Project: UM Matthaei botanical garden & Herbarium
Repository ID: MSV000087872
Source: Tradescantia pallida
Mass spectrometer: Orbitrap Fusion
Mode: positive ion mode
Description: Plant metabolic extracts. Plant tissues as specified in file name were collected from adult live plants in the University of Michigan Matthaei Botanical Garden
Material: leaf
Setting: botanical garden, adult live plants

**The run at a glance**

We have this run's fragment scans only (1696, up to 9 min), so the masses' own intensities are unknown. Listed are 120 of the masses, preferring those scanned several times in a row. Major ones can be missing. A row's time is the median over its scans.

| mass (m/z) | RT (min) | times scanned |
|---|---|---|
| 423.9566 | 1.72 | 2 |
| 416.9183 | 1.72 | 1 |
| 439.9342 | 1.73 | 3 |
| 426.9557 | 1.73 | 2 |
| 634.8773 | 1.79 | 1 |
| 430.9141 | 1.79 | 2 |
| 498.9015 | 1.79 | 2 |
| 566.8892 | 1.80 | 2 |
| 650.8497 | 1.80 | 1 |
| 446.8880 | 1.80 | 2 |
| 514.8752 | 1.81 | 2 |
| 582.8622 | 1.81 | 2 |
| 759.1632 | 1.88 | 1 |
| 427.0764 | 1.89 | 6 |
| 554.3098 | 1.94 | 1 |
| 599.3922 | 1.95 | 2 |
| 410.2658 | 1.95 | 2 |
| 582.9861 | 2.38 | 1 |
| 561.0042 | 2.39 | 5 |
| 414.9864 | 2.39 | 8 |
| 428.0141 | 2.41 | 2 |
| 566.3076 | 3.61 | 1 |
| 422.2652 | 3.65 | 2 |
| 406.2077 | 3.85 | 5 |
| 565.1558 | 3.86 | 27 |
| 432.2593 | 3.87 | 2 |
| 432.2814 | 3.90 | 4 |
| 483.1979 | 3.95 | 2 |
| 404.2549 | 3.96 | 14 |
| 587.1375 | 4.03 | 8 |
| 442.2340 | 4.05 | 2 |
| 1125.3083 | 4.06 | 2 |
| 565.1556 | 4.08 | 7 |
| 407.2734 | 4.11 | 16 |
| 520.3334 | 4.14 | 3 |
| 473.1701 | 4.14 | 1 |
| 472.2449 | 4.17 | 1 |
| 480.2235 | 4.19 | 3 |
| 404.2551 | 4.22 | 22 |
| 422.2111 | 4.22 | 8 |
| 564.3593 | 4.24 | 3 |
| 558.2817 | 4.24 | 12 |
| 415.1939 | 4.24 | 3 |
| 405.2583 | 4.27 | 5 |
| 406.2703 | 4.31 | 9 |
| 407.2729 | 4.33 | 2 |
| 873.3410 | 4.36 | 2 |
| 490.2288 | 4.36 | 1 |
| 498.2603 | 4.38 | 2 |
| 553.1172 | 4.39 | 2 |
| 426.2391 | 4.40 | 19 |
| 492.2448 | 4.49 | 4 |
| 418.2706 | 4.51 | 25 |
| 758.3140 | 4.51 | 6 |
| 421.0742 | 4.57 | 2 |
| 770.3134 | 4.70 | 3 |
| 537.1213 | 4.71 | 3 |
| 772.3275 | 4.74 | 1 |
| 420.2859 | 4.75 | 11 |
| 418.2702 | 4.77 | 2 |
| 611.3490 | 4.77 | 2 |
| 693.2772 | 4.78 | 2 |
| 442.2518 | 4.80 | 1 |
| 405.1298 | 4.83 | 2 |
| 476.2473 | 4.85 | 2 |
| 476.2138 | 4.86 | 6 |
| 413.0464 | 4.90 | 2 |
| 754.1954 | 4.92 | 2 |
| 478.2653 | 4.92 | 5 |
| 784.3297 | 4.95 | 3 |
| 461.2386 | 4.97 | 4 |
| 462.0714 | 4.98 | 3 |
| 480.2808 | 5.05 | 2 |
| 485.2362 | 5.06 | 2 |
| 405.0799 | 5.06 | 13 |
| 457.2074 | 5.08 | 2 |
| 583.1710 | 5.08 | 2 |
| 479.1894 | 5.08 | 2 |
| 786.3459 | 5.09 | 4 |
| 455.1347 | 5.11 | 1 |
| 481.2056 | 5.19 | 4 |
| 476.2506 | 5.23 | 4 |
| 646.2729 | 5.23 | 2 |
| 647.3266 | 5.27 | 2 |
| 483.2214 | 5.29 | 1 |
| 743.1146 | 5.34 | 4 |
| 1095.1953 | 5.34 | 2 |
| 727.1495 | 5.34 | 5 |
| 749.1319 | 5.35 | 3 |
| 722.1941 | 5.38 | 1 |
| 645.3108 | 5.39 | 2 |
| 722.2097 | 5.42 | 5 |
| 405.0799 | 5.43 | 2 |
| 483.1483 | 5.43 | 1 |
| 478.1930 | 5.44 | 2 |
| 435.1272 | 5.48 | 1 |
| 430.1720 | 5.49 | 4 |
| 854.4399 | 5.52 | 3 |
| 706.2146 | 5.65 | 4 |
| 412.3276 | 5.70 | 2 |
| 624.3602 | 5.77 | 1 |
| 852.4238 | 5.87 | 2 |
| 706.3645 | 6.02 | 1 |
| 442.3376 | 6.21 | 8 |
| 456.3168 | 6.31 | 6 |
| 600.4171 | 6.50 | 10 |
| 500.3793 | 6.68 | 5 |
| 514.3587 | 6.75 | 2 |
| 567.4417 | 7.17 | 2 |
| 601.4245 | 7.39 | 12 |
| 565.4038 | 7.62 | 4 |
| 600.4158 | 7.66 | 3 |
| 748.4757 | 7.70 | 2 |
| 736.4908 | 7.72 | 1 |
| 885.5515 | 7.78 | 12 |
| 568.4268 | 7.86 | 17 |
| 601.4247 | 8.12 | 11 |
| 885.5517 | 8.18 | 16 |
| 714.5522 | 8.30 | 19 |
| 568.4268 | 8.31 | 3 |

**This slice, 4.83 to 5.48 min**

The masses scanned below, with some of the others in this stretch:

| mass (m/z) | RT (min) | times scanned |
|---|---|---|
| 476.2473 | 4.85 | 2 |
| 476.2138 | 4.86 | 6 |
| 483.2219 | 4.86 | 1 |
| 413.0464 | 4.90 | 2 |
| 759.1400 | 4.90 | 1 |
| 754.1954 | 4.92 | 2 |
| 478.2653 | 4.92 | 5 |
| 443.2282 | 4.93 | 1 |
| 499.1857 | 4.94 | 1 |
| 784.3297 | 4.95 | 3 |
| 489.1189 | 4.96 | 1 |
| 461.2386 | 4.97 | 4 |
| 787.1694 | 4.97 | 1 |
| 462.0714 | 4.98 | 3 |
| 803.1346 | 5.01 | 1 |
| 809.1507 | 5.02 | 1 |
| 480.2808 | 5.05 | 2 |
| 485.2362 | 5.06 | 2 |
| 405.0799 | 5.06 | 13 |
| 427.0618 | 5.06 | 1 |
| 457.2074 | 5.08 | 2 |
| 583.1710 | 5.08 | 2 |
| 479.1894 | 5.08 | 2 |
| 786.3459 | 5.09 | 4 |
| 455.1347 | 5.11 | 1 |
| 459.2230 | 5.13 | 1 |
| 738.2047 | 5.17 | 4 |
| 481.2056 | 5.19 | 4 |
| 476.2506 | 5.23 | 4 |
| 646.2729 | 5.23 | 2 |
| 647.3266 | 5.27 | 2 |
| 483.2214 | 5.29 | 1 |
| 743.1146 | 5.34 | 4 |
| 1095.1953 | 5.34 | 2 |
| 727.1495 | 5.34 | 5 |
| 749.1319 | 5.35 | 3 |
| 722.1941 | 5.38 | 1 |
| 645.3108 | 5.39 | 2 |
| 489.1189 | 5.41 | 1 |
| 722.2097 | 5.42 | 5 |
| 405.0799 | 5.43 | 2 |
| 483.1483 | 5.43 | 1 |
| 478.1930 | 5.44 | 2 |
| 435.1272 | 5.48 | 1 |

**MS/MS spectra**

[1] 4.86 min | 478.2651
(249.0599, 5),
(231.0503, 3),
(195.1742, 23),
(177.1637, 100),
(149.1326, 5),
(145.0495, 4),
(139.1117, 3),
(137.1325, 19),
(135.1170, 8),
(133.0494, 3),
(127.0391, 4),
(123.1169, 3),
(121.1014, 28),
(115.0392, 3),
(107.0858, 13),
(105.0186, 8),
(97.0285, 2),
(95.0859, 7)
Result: C22H40NO10+; most likely C22H36O10 as [M+NH4]+. No structure assigned. Confidence 0.97.
Annotated peaks: 249.0599 C9H13O8+; 195.1742 C13H23O+; 177.1637 C13H21+; 149.1326 C11H17+; 137.1325 C10H17+; 135.1170 C10H15+; 127.0391 C6H7O3+; 121.1014 C9H13+; 107.0858 C8H11+; 105.0186 C3H5O4+; 95.0859 C7H11+

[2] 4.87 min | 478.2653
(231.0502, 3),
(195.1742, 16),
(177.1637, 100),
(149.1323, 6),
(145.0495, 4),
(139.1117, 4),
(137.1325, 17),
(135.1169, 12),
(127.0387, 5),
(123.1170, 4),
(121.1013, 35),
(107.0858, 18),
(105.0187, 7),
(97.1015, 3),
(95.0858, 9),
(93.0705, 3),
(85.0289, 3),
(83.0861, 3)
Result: C22H40NO10+; most likely C22H36O10 as [M+NH4]+. No structure assigned. Confidence 0.97.
Annotated peaks: 195.1742 C13H23O+; 177.1637 C13H21+; 149.1323 C11H17+; 137.1325 C10H17+; 135.1169 C10H15+; 127.0387 C6H7O3+; 123.1170 C9H15+; 121.1013 C9H13+; 107.0858 C8H11+; 105.0187 C3H5O4+; 95.0858 C7H11+

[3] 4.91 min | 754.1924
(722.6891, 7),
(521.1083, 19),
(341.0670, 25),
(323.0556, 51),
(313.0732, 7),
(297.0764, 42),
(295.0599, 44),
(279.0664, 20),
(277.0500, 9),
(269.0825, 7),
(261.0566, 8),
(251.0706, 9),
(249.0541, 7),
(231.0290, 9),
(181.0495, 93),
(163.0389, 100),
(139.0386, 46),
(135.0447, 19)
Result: Ranked ion formulas (unconfirmed): C43H32NO12+, score 0.20. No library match.

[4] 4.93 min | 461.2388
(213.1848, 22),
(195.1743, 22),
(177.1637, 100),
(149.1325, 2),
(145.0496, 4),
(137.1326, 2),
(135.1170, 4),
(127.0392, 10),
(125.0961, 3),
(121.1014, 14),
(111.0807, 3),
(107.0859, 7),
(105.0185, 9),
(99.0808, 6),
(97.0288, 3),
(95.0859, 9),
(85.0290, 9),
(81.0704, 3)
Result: Appears at about the same time as scan 1, and together they fit one molecule, C22H36O10, as [M+NH4]+ there and [M+H]+ here. So this ion is probably C22H37O10+.
Annotated peaks: 213.1848 C13H25O2+; 195.1743 C13H23O+; 177.1637 C13H21+; 127.0392 C6H7O3+; 121.1014 C9H13+; 107.0859 C8H11+; 105.0185 C3H5O4+; 99.0808 C6H11O+; 95.0859 C7H11+; 85.0290 C4H5O2+

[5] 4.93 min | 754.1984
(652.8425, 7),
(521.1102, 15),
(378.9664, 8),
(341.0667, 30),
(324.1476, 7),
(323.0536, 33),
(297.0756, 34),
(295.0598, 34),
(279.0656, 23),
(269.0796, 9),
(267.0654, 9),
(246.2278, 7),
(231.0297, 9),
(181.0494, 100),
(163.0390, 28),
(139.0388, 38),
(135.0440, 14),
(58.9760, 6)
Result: C36H36NO17+; most likely C36H32O17 as [M+NH4]+. No structure assigned. Confidence 0.97. Class: 2-arylbenzofuran flavonoids.
Annotated peaks: 521.1102 C27H21O11+; 341.0667 C18H13O7+; 297.0756 C17H13O5+; 295.0598 C17H11O5+; 279.0656 C17H11O4+; 267.0654 C16H11O4+; 231.0297 C12H7O5+; 181.0494 C9H9O4+; 163.0390 C9H7O3+; 139.0388 C7H7O3+; 135.0440 C8H7O2+

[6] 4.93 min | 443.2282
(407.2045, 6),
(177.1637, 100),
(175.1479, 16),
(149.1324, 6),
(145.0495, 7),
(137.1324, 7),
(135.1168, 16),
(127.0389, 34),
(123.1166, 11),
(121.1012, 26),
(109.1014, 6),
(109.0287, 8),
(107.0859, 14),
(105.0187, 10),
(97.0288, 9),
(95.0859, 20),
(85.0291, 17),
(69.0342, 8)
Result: Comes out with scan 1, and together they fit one molecule, C22H36O10, as [M+NH4]+ there and [M+H-H2O]+ here. So this ion is probably C22H35O9+.
Annotated peaks: 177.1637 C13H21+; 175.1479 C13H19+; 149.1324 C11H17+; 145.0495 C6H9O4+; 137.1324 C10H17+; 135.1168 C10H15+; 127.0389 C6H7O3+; 123.1166 C9H15+; 121.1012 C9H13+; 109.1014 C8H13+; 109.0287 C6H5O2+; 107.0859 C8H11+; 105.0187 C3H5O4+; 97.0288 C5H5O2+; 95.0859 C7H11+; 85.0291 C4H5O2+; 69.0342 C4H5O+

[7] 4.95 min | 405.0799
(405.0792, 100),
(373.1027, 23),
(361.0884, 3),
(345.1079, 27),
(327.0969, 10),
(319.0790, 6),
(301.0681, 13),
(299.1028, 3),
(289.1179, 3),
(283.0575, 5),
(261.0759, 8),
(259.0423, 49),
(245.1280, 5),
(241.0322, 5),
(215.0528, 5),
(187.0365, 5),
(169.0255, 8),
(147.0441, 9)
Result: C17H18NaO10+; most likely C17H18O10 as [M+Na]+. No structure assigned. Confidence 0.94. Class: Cinnamic acids and derivatives.
Annotated peaks: 405.0792 C17H18NaO10+ (precursor); 319.0790 C14H16NaO7+ loss of C3H2O3; 301.0681 C14H14NaO6+; 283.0575 C14H12NaO5+; 261.0759 C14H13O5+; 259.0423 C8H12NaO8+; 241.0322 C8H10NaO7+; 215.0528 C7H12NaO6+; 187.0365 C9H8NaO3+; 169.0255 C9H6NaO2+; 147.0441 C9H7O2+

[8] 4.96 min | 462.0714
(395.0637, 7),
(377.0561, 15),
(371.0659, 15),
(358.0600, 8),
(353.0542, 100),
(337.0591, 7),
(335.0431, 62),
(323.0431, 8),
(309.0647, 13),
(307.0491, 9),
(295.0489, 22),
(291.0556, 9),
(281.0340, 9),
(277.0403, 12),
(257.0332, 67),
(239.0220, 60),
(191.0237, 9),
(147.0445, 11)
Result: No formula scored well. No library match.

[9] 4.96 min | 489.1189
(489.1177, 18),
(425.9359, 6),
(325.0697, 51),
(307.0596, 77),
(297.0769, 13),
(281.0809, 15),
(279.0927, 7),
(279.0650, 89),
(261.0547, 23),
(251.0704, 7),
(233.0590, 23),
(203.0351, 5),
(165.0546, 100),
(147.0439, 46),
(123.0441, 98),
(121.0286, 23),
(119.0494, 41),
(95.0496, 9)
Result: Ion formula C27H21O9+; adduct and structure open. Confidence 0.96.
Annotated peaks: 489.1177 C27H21O9+ (precursor); 307.0596 C18H11O5+; 297.0769 C17H13O5+; 281.0809 C17H13O4+; 279.0650 C17H11O4+; 261.0547 C17H9O3+; 251.0704 C16H11O3+; 203.0351 C11H7O4+; 165.0546 C9H9O3+; 147.0439 C9H7O2+; 123.0441 C7H7O2+; 121.0286 C7H5O2+; 119.0494 C8H7O+; 95.0496 C6H7O+

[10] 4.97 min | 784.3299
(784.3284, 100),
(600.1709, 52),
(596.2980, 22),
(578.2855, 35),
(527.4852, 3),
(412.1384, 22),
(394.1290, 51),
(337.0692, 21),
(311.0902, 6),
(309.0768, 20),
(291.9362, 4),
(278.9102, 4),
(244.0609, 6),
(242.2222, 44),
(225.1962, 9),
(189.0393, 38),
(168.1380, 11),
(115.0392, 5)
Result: Small ions: 115.0392 C5H7O3+. No formula scored well. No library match.

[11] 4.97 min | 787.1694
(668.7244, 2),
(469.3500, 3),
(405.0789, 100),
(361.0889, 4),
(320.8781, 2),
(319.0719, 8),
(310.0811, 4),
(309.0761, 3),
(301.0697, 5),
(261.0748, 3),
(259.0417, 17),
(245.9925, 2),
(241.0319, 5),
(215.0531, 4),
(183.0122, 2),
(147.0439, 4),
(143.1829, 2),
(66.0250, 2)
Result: Tentative composition C36H35O20+. A better scan would help confirm this.

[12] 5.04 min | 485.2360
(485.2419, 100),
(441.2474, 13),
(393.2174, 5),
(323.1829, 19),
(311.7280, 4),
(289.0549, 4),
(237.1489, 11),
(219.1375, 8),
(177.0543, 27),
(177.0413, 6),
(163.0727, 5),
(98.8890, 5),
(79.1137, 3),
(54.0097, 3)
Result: Neutral losses: CO2 to 441.2474, C6H10O5 to 323.1829. No formula scored well. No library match.

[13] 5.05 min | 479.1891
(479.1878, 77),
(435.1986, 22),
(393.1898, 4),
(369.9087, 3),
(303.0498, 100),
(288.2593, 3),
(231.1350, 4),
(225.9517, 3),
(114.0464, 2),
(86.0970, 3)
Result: Ion formula C22H32NaO10+; adduct and structure open. A better scan would help confirm this.

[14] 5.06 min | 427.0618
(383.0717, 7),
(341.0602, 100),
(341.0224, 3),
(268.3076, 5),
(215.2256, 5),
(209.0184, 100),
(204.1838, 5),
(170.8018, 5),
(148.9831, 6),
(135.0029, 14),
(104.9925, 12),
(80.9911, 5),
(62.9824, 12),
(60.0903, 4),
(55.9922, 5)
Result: Comes out with scan 7, and together they fit one molecule, C17H18O10, as [M+Na]+ there and [M+2Na-H]+ here. Without that clue: Ranked ion formulas (unconfirmed): C19H20ClO7S+, score 0.15. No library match.

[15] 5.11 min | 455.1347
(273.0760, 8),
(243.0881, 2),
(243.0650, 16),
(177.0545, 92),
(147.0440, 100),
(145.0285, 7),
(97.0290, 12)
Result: Tentative composition C24H23O9+. Confidence 0.51.
Annotated peaks: 273.0760 C15H13O5+; 243.0650 C14H11O4+; 177.0545 C10H9O3+; 147.0440 C9H7O2+; 145.0285 C9H5O2+; 97.0290 C5H5O2+

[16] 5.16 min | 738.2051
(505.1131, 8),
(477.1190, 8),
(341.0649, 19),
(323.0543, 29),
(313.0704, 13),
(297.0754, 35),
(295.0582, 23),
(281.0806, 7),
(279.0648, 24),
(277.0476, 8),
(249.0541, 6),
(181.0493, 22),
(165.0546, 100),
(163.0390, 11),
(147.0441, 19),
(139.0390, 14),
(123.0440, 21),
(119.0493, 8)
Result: C36H36NO16+; most likely C36H32O16 as [M+NH4]+. No structure assigned. Confidence 0.98. Class: 2-arylbenzofuran flavonoids.
Annotated peaks: 505.1131 C27H21O10+; 477.1190 C26H21O9+; 341.0649 C18H13O7+; 323.0543 C18H11O6+; 313.0704 C17H13O6+; 297.0754 C17H13O5+; 281.0806 C17H13O4+; 279.0648 C17H11O4+; 249.0541 C16H9O3+; 181.0493 C9H9O4+; 165.0546 C9H9O3+; 163.0390 C9H7O3+; 147.0441 C9H7O2+; 139.0390 C7H7O3+; 123.0440 C7H7O2+; 119.0493 C8H7O+

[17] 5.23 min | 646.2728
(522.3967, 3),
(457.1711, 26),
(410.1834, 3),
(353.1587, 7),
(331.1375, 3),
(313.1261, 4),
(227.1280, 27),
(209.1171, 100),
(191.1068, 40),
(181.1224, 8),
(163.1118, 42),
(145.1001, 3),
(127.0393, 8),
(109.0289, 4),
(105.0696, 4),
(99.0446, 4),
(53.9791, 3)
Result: Tentative composition C35H40N3O9+. A better scan would help confirm this. Confidence 0.53.
Annotated peaks: 313.1261 C10H21N2O9+; 227.1280 C12H19O4+; 209.1171 C12H17O3+; 191.1068 C12H15O2+; 181.1224 C11H17O2+; 163.1118 C11H15O+; 127.0393 C6H7O3+; 105.0696 C8H9+
Structure candidates for C35H39N3O9 [M+H]+, most likely first: COc1cc(C=CC(=O)NCCCN(CCCCNC(=O)C=Cc2ccc(O)c(O)c2)C(=O)C=Cc2ccc(O)c(O)c2)ccc1O: 0.12; COc1cc(C=CC(=O)NCCCCN(CCCNC(=O)C=Cc2ccc(O)c(O)c2)C(=O)C=Cc2ccc(O)c(O)c2)ccc1O (in silico): 0.04; not listed: 0.84

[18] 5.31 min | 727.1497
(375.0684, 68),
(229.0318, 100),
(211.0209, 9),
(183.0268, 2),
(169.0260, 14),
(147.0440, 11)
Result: Tentative composition C32H32NaO18+. Confidence 0.84.
Annotated peaks: 375.0684 C16H16NaO9+; 229.0318 C7H10NaO7+; 211.0209 C7H8NaO6+; 169.0260 C9H6NaO2+; 147.0440 C9H7O2+

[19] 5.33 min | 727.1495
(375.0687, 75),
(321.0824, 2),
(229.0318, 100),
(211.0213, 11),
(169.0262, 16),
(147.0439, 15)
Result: Tentative composition C32H32NaO18+. Confidence 0.84.
Annotated peaks: 375.0687 C16H16NaO9+; 229.0318 C7H10NaO7+; 211.0213 C7H8NaO6+; 169.0262 C9H6NaO2+; 147.0439 C9H7O2+

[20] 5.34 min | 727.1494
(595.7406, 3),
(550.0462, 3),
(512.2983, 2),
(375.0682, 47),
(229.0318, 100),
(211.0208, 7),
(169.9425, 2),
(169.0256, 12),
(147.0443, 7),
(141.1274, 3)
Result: Tentative composition C32H32NaO18+. Confidence 0.84.
Annotated peaks: 375.0682 C16H16NaO9+; 229.0318 C7H10NaO7+; 211.0208 C7H8NaO6+; 169.0256 C9H6NaO2+; 147.0443 C9H7O2+
Structure candidates for C16H16O9 [2M+Na]+, most likely first: COC(=O)CC(C(=O)O)C(OC(=O)C=Cc1ccc(O)cc1)C(=O)O: 0.18; COC(=O)C(CC(=O)O)C(OC(=O)C=Cc1ccc(O)cc1)C(=O)O (in silico): 0.07; not listed: 0.75

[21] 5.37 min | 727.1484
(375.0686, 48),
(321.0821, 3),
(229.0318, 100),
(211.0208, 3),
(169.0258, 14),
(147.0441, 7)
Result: Tentative composition C32H32NaO18+. Confidence 0.84.
Annotated peaks: 375.0686 C16H16NaO9+; 229.0318 C7H10NaO7+; 169.0258 C9H6NaO2+; 147.0441 C9H7O2+
Structure candidates for C16H16O9 [2M+Na]+, most likely first: COC(=O)CC(C(=O)O)C(OC(=O)C=Cc1ccc(O)cc1)C(=O)O: 0.18; COC(=O)C(CC(=O)O)C(OC(=O)C=Cc1ccc(O)cc1)C(=O)O (in silico): 0.07; not listed: 0.75

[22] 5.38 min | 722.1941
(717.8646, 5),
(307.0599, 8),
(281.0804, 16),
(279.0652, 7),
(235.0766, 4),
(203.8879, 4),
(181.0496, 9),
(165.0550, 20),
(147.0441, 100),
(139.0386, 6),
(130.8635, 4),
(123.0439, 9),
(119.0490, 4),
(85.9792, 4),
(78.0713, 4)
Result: Tentative composition C32H36NO18+. This ion alone may not settle the call. Confidence 0.81.
Annotated peaks: 307.0599 C18H11O5+; 281.0804 C17H13O4+; 279.0652 C17H11O4+; 235.0766 C16H11O2+; 181.0496 C9H9O4+; 165.0550 C9H9O3+; 147.0441 C9H7O2+; 139.0386 C7H7O3+; 123.0439 C7H7O2+; 119.0490 C8H7O+

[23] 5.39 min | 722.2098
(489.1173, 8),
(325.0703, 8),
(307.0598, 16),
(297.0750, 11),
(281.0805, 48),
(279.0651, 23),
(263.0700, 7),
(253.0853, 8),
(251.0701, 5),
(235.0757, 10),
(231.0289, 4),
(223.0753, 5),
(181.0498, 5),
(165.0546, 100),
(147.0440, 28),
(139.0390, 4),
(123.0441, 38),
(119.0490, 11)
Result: C36H36NO15+; most likely C36H32O15 as [M+NH4]+. No structure assigned. Confidence 0.98.
Annotated peaks: 489.1173 C27H21O9+; 325.0703 C18H13O6+; 307.0598 C18H11O5+; 297.0750 C17H13O5+; 281.0805 C17H13O4+; 279.0651 C17H11O4+; 263.0700 C17H11O3+; 251.0701 C16H11O3+; 235.0757 C16H11O2+; 223.0753 C15H11O2+; 181.0498 C9H9O4+; 165.0546 C9H9O3+; 147.0440 C9H7O2+; 139.0390 C7H7O3+; 123.0441 C7H7O2+; 119.0490 C8H7O+

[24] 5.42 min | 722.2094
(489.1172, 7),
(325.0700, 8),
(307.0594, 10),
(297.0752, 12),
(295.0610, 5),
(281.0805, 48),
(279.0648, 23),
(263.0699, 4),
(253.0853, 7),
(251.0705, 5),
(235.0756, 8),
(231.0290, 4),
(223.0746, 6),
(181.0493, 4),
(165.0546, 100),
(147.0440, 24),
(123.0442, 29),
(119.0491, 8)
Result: C36H36NO15+; most likely C36H32O15 as [M+NH4]+. No structure assigned. Confidence 0.98.
Annotated peaks: 489.1172 C27H21O9+; 325.0700 C18H13O6+; 307.0594 C18H11O5+; 297.0752 C17H13O5+; 295.0610 C17H11O5+; 281.0805 C17H13O4+; 279.0648 C17H11O4+; 263.0699 C17H11O3+; 253.0853 C16H13O3+; 251.0705 C16H11O3+; 235.0756 C16H11O2+; 231.0290 C12H7O5+; 165.0546 C9H9O3+; 147.0440 C9H7O2+; 123.0442 C7H7O2+; 119.0491 C8H7O+

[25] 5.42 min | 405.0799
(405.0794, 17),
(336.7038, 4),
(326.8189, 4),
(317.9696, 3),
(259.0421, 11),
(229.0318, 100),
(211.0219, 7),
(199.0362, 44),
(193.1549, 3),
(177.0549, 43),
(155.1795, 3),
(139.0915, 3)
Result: C17H18NaO10+; most likely C17H18O10 as [M+Na]+. No structure assigned. Confidence 0.99.
Annotated peaks: 405.0794 C17H18NaO10+ (precursor); 259.0421 C8H12NaO8+; 229.0318 C7H10NaO7+; 211.0219 C7H8NaO6+; 199.0362 C10H8NaO3+; 177.0549 C10H9O3+
Structure candidates for C17H18O10 [M+Na]+, most likely first: COC(=O)C(CC(=O)O)C(OC(=O)C=Cc1ccc(O)c(OC)c1)C(=O)O (in silico): 0.09; COC(=O)C(O)C1OC(=O)C(O)C1OC(=O)C=Cc1ccc(O)c(OC)c1: 0.04; not listed: 0.87

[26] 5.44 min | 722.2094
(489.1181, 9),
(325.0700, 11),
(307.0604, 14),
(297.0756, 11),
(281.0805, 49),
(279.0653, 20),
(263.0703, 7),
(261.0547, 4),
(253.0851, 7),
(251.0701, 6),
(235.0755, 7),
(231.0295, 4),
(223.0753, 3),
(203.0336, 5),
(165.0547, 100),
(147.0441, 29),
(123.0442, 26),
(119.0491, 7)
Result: C36H36NO15+; most likely C36H32O15 as [M+NH4]+. No structure assigned. Confidence 0.98.
Annotated peaks: 489.1181 C27H21O9+; 325.0700 C18H13O6+; 307.0604 C18H11O5+; 297.0756 C17H13O5+; 281.0805 C17H13O4+; 279.0653 C17H11O4+; 263.0703 C17H11O3+; 261.0547 C17H9O3+; 251.0701 C16H11O3+; 235.0755 C16H11O2+; 203.0336 C11H7O4+; 165.0547 C9H9O3+; 147.0441 C9H7O2+; 123.0442 C7H7O2+; 119.0491 C8H7O+

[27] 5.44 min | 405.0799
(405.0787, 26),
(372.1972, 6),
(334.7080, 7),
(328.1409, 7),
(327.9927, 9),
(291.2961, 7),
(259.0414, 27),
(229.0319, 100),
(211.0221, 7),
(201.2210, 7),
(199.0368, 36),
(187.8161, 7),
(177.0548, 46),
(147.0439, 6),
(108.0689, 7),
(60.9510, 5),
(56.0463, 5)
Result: C17H18NaO10+; most likely C17H18O10 as [M+Na]+. No structure assigned. A better scan would help confirm this. Confidence 0.90.
Annotated peaks: 405.0787 C17H18NaO10+ (precursor); 229.0319 C7H10NaO7+; 211.0221 C7H8NaO6+; 199.0368 C10H8NaO3+; 177.0548 C10H9O3+; 147.0439 C9H7O2+
Structure candidates for C17H18O10 [M+Na]+, most likely first: COC(=O)C(O)C1OC(=O)C(O)C1OC(=O)C=Cc1ccc(O)c(OC)c1: 0.09; COC(=O)C(CC(=O)O)C(OC(=O)C=Cc1ccc(O)c(OC)c1)C(=O)O (in silico): 0.07; not listed: 0.84

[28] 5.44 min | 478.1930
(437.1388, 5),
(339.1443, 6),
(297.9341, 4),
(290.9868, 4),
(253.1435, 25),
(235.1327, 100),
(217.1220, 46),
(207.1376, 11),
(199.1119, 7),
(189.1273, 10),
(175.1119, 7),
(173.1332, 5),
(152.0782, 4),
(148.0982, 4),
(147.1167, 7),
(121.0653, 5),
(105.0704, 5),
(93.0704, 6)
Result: Tentative composition C20H32NO12+. Confidence 0.68.
Annotated peaks: 339.1443 C17H23O7+; 253.1435 C14H21O4+; 235.1327 C14H19O3+; 217.1220 C14H17O2+; 207.1376 C13H19O2+; 199.1119 C14H15O+; 189.1273 C13H17O+; 175.1119 C12H15O+; 173.1332 C13H17+; 147.1167 C11H15+; 121.0653 C8H9O+; 105.0704 C8H9+; 93.0704 C7H9+

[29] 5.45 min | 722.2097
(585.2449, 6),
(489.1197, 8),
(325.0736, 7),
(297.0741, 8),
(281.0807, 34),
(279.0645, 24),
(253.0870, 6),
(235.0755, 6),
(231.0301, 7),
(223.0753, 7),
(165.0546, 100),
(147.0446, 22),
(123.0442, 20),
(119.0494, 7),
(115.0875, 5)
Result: C36H36NO15+; most likely C36H32O15 as [M+NH4]+. No structure assigned. Confidence 0.98.
Annotated peaks: 489.1197 C27H21O9+; 281.0807 C17H13O4+; 279.0645 C17H11O4+; 253.0870 C16H13O3+; 235.0755 C16H11O2+; 231.0301 C12H7O5+; 223.0753 C15H11O2+; 165.0546 C9H9O3+; 147.0446 C9H7O2+; 123.0442 C7H7O2+; 119.0494 C8H7O+

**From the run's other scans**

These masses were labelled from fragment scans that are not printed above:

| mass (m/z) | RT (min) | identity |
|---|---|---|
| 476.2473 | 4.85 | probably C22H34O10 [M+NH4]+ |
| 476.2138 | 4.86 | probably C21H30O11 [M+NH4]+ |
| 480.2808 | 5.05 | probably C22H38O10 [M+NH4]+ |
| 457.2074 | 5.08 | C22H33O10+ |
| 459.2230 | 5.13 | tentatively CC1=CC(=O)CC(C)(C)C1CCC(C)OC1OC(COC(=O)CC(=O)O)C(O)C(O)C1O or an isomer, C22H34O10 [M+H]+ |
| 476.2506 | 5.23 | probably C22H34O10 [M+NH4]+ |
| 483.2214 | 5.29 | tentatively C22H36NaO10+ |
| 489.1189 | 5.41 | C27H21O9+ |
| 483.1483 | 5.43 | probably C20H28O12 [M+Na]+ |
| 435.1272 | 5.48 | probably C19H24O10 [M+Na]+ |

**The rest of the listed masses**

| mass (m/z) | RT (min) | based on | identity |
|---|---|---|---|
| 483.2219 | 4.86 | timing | probably [M+Na]+ of the molecule that gives 478.2653 (C22H36O10) |
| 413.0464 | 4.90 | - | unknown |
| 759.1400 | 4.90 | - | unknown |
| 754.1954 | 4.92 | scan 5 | probably C36H32O17 [M+NH4]+ |
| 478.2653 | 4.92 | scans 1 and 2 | probably C22H36O10 [M+NH4]+ |
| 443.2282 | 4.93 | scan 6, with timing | probably [M+H-H2O]+ of the molecule that gives 478.2653 (C22H36O10) |
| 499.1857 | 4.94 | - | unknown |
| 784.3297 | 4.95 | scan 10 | unknown |
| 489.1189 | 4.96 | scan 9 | C27H21O9+ |
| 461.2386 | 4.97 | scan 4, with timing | probably [M+H]+ of the molecule that gives 478.2653 (C22H36O10) |
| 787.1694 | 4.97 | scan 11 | tentatively C36H35O20+ |
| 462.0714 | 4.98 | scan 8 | unknown |
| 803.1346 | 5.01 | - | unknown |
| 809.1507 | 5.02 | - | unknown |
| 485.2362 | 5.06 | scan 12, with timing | probably [M+Na]+ of the molecule that gives 480.2808 (C22H38O10) |
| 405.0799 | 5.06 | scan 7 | probably C17H18O10 [M+Na]+ |
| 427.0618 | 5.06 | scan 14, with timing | probably [M+2Na-H]+ of the molecule that gives 405.0799 (C17H18O10) |
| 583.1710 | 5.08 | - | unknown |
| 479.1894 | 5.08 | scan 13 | probably C22H32NaO10+ |
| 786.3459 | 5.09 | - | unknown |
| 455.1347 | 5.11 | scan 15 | tentatively C24H23O9+ |
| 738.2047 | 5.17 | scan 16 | probably C36H32O16 [M+NH4]+ |
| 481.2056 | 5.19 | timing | probably [M+Na]+ of the molecule that gives 459.2230 (C22H34O10) |
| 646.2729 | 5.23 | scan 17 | tentatively C35H40N3O9+ |
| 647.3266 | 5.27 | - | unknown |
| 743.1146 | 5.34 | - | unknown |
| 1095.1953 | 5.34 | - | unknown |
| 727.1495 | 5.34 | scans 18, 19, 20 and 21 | tentatively C32H32NaO18+ |
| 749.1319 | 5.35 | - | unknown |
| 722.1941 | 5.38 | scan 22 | tentatively C32H36NO18+ |
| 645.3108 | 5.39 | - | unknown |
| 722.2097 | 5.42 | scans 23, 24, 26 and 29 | probably C36H32O15 [M+NH4]+ |
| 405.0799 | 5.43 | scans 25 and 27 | probably C17H18O10 [M+Na]+ |
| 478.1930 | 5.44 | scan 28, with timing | probably [M+NH4]+ of the molecule that gives 483.1483 (C20H28O12) |

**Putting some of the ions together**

- At 4.92 min, 4 masses probably come from one molecule, C22H36O10: 478.2653 [M+NH4]+, 461.2386 [M+H]+, 483.2219 [M+Na]+ and 443.2282 [M+H-H2O]+.
- At 5.05 min, 2 masses probably come from one molecule, C22H38O10: 480.2808 [M+NH4]+ and 485.2362 [M+Na]+.
- At 5.06 min, 2 masses probably come from one molecule, C17H18O10: 405.0799 [M+Na]+ and 427.0618 [M+2Na-H]+.
- At 5.13 min, 2 masses probably come from one molecule, tentatively CC1=CC(=O)CC(C)(C)C1CCC(C)OC1OC(COC(=O)CC(=O)O)C(O)C(O)C1O or an isomer (C22H34O10): 459.2230 [M+H]+ and 481.2056 [M+Na]+.
- At 5.43 min, 2 masses probably come from one molecule, C20H28O12: 483.1483 [M+Na]+ and 478.1930 [M+NH4]+.